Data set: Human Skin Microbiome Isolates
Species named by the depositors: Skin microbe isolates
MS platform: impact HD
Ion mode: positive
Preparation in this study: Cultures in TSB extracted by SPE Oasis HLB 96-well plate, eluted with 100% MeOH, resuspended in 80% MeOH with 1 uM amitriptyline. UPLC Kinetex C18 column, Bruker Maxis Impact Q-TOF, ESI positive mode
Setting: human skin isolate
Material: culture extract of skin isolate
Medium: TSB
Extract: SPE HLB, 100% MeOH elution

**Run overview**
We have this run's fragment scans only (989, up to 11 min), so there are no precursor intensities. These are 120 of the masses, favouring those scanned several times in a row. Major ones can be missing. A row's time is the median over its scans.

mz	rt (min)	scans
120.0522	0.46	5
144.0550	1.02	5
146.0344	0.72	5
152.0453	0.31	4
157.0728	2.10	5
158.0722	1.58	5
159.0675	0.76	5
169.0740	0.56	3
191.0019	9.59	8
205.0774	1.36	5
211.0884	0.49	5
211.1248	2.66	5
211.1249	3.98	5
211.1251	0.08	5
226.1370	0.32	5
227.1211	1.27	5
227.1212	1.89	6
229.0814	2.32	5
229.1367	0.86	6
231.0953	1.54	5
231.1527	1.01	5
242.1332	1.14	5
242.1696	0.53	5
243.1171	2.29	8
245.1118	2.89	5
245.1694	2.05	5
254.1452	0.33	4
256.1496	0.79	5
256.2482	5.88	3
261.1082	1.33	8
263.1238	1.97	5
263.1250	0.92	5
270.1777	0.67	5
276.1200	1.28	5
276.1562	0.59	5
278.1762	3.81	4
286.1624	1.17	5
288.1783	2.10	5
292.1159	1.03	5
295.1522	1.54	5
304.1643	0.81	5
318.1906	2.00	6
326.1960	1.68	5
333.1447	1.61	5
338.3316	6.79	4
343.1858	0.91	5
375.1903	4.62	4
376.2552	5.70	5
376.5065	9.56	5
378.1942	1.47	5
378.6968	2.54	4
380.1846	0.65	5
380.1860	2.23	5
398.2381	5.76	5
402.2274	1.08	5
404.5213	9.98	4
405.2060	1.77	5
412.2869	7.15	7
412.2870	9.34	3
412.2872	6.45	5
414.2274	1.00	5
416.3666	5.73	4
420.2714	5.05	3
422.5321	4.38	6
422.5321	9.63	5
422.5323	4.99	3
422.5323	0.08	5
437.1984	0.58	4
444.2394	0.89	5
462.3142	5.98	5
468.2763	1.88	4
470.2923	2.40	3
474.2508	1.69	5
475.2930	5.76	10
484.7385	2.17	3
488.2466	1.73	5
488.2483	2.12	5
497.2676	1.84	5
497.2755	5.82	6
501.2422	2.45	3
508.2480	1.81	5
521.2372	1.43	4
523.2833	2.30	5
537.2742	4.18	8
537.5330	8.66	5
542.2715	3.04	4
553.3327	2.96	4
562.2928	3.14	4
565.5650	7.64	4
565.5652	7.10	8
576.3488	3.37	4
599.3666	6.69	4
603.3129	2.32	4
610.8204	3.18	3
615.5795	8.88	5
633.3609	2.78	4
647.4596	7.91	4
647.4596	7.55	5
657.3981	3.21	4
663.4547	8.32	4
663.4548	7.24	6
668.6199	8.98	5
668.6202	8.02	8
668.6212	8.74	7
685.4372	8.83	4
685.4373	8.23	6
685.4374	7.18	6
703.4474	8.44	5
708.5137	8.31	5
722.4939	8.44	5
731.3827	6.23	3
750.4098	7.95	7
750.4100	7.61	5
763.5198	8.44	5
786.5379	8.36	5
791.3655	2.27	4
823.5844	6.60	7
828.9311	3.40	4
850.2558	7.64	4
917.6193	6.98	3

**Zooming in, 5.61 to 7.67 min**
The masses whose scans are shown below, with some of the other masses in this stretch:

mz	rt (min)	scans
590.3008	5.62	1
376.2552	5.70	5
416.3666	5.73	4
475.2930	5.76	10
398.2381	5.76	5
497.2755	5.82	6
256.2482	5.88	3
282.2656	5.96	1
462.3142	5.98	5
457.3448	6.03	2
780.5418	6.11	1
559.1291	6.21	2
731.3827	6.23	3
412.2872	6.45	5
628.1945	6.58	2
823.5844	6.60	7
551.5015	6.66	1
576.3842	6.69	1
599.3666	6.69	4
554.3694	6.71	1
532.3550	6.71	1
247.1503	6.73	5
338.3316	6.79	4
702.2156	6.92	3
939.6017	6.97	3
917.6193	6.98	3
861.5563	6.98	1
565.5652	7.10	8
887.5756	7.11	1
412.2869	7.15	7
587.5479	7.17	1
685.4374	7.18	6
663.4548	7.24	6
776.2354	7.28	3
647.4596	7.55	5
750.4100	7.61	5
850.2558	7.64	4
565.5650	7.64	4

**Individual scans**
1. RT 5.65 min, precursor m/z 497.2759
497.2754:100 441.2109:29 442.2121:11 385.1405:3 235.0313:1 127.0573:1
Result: Tentative composition C26H34N8NaO+. A better scan would help confirm this.
Peak assignments:
497.2754 C26H34N8NaO+ (precursor)
441.2109 C22H26N8NaO+

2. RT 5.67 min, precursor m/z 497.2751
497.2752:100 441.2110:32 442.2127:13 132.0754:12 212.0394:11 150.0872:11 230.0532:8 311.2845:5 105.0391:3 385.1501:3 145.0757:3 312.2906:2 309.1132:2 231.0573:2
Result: Tentative composition C26H34N8NaO+. A better scan would help confirm this.
Peak assignments:
497.2752 C26H34N8NaO+ (precursor)
441.2110 C22H26N8NaO+
385.1501 C18H18N8NaO+
145.0757 C9H9N2+

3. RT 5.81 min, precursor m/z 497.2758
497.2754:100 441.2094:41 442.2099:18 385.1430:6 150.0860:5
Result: Tentative composition C27H37N4O5+. A better scan would help confirm this.

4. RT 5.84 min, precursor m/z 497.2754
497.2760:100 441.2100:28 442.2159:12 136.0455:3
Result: Tentative composition C27H37N4O5+. A better scan would help confirm this.

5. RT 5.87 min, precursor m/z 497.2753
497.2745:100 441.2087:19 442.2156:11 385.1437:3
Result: Tentative composition C27H37N4O5+. A better scan would help confirm this.

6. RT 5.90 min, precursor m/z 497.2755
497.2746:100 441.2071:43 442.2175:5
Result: Tentative composition C27H37N4O5+. A better scan would help confirm this.

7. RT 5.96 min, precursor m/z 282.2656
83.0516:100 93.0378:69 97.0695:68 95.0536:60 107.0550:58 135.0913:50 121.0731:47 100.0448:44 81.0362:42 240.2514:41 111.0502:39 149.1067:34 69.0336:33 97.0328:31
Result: Low-mass fragments fit 69.0336 C4H5O+. Formula: undetermined. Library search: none.

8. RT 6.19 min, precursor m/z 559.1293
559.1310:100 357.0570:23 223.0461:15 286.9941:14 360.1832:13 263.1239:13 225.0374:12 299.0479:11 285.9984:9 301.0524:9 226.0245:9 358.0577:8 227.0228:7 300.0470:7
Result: Tentative composition C26H25ClN6NaO3S+. A better scan would help confirm this.
Peak assignments:
559.1310 C26H25ClN6NaO3S+ (precursor)
360.1832 C23H24N2O2+•
300.0470 C19H10NOS+
286.9941 C10H5ClN4NaO3+
285.9984 C11H6ClN3NaO3+
223.0461 C6H9ClN6Na+
Possible structures for C26H25ClN6O3S [M+Na]+ (probability):
N#CCCN(C1CCCC1)S(=O)(=O)c1ccc(Nc2ncc3c(n2)-c2ccc(Cl)cc2NC(=O)C3)cc1: 8%
[C-]#[N+]CCN(C1CCCC1)S(=O)(=O)c1ccc(Nc2ncc3c(n2)-c2ccc(Cl)cc2NC(=O)C3)cc1: 3%
not listed: 89%

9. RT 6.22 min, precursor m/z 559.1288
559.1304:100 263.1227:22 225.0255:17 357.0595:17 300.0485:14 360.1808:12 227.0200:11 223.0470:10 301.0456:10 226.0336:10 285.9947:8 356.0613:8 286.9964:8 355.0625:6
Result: Tentative composition C26H25ClN6NaO3S+. A better scan would help confirm this.
Peak assignments:
559.1304 C26H25ClN6NaO3S+ (precursor)
226.0336 C8H5N5NaO2+
Possible structures for C26H25ClN6O3S [M+Na]+ (probability):
N#CCCN(C1CCCC1)S(=O)(=O)c1ccc(Nc2ncc3c(n2)-c2ccc(Cl)cc2NC(=O)C3)cc1: 8%
[C-]#[N+]CCN(C1CCCC1)S(=O)(=O)c1ccc(Nc2ncc3c(n2)-c2ccc(Cl)cc2NC(=O)C3)cc1: 3%
not listed: 89%

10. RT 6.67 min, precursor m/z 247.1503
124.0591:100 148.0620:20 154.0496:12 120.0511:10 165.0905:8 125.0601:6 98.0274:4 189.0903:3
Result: Formula: undetermined. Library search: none.

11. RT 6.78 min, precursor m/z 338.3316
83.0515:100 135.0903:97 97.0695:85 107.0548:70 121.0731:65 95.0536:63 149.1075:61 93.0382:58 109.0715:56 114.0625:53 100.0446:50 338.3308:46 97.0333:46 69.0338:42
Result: Low-mass fragments fit 69.0338 C4H5O+. Formula: undetermined. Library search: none.

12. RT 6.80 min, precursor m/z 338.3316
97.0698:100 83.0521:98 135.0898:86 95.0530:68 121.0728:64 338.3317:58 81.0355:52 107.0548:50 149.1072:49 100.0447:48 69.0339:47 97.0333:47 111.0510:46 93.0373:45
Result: Low-mass fragments fit 69.0339 C4H5O+. Formula: undetermined. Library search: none.

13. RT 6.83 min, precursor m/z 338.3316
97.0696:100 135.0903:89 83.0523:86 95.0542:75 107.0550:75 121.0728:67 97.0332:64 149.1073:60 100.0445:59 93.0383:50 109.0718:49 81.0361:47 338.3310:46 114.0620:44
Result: Formula: undetermined. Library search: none.

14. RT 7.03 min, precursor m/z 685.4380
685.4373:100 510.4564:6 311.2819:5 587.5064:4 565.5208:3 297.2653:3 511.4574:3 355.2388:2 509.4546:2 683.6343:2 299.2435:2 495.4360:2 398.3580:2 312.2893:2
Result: Ion formula C42H63NaO4P+; adduct and structure open. This ion alone may not settle the call.

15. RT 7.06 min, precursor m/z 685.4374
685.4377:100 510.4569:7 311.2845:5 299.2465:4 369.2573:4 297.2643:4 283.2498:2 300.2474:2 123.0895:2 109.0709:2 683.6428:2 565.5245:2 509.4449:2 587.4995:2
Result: Ion formula C42H63NaO4P+; adduct and structure open. This ion alone may not settle the call.

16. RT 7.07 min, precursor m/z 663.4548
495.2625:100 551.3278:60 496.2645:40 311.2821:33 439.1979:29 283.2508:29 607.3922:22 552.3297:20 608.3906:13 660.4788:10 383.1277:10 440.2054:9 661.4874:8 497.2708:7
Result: Tentatively Tris(2,4-di-tert-butylphenyl)phosphate, CC(C)(C)c1ccc(OP(=O)(Oc2ccc(C(C)(C)C)cc2C(C)(C)C)Oc2ccc(C(C)(C)C)cc2C(C)(C)C)c(C(C)(C)C)c1 (C42H63O4P, [M+H]+).

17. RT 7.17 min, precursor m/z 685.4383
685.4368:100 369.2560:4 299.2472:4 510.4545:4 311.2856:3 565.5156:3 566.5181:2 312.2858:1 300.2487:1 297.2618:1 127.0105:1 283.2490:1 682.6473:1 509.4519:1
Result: Elutes with scan 16, and the two masses fit one molecule, C42H63O4P, as [M+H]+ there and [M+Na]+ here. Without that clue: Tentative composition C37H67O7P2+. A better scan would help confirm this.

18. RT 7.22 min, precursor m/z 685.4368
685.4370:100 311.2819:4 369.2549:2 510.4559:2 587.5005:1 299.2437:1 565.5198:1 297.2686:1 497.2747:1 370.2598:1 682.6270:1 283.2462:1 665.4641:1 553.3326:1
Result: Comes out with scan 16, and together they fit one molecule, C42H63O4P, as [M+H]+ there and [M+Na]+ here. Going by this scan only: Tentative composition C37H67O7P2+. A better scan would help confirm this.

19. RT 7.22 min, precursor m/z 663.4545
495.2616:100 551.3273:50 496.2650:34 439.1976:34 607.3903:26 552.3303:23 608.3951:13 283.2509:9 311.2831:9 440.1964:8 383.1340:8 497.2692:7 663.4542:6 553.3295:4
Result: Ion formula C42H64O4P+; adduct and structure open. A better scan would help confirm this.

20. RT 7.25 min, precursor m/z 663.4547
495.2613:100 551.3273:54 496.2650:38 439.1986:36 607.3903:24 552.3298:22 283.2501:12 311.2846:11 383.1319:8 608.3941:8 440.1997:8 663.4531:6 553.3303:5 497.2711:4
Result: Ion formula C42H64O4P+; adduct and structure open. A better scan would help confirm this.

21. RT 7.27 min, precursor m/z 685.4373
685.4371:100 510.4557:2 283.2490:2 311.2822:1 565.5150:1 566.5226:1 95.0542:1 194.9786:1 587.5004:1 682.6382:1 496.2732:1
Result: This mass peaks at the same time as that of scan 16, and the two masses fit one molecule, C42H63O4P, as [M+H]+ there and [M+Na]+ here. From this scan alone: Tentative composition C37H67O7P2+. A better scan would help confirm this.

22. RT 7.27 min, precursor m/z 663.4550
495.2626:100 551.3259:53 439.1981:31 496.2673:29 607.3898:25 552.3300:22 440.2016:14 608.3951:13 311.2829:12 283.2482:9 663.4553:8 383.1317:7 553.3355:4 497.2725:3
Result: Ion formula C42H64O4P+; adduct and structure open. A better scan would help confirm this.

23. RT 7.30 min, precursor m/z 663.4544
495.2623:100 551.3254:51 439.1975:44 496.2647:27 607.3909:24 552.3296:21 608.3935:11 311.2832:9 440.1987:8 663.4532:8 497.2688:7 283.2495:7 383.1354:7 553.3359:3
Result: Ion formula C42H64O4P+; adduct and structure open. A better scan would help confirm this.

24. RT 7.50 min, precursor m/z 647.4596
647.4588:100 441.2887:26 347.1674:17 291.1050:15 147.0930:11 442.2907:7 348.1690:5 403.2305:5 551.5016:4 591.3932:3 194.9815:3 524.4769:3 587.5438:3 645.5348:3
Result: Ion formula C42H64O3P+; adduct and structure open. A better scan would help confirm this.

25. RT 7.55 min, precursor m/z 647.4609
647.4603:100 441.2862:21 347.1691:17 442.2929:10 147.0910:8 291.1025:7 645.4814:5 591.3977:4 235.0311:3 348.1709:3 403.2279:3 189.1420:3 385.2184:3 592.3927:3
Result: Ion formula C42H64O3P+; adduct and structure open. A better scan would help confirm this.

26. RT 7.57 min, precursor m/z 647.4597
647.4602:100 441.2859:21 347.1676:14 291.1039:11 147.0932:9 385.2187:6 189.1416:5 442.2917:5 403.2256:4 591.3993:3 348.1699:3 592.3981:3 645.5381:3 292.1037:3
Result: Ion formula C42H64O3P+; adduct and structure open. A better scan would help confirm this.

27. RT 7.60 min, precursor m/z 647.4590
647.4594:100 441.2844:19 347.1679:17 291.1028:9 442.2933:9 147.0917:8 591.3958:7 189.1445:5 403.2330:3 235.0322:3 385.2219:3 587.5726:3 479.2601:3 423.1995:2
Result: Ion formula C42H64O3P+; adduct and structure open. A better scan would help confirm this.

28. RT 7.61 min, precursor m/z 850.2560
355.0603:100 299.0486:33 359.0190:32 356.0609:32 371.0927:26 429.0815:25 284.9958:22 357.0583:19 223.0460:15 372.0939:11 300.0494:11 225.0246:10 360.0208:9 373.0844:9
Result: Tentative composition C42H44NO18+. This ion alone may not settle the call.
Peak assignments:
429.0815 C21H17O10+
284.9958 C6H7NO12+•
225.0246 C6H9O9+

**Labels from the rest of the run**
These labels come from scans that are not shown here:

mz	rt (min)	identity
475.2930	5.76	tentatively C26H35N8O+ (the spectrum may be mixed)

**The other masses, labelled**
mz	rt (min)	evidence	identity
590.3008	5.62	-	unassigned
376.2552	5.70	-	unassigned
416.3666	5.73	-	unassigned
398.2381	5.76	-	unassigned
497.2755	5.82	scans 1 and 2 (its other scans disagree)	tentatively C26H34N8NaO+
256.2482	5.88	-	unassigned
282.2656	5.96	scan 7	unassigned
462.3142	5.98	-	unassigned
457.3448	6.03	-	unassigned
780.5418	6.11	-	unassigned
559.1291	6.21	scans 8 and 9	tentatively C26H25ClN6NaO3S+
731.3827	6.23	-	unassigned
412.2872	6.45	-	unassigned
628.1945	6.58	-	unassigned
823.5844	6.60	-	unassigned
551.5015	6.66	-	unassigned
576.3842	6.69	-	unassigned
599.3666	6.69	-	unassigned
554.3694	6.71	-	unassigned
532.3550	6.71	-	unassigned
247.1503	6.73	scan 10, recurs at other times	unassigned (perhaps background, or a peak's tail)
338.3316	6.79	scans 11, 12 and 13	unassigned
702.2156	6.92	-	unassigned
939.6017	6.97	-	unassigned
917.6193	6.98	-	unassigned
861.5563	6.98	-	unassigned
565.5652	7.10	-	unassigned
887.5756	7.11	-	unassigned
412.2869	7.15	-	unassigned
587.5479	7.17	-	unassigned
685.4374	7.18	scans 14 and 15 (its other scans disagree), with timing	probably [M+Na]+ of the molecule that gives 663.4548 (tentatively Tris(2,4-di-tert-butylphenyl)phosphate), usually a lab contaminant
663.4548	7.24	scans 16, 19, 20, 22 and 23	tentatively Tris(2,4-di-tert-butylphenyl)phosphate, C42H63O4P [M+H]+, usually a lab contaminant
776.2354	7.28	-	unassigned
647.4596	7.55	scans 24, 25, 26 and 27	probably C42H64O3P+
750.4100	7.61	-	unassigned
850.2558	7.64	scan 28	tentatively C42H44NO18+
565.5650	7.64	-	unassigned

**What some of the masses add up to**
- At 7.24 min, 2 masses probably come from one molecule, tentatively Tris(2,4-di-tert-butylphenyl)phosphate (C42H63O4P), usually a lab contaminant: 663.4548 [M+H]+ and 685.4374 [M+Na]+.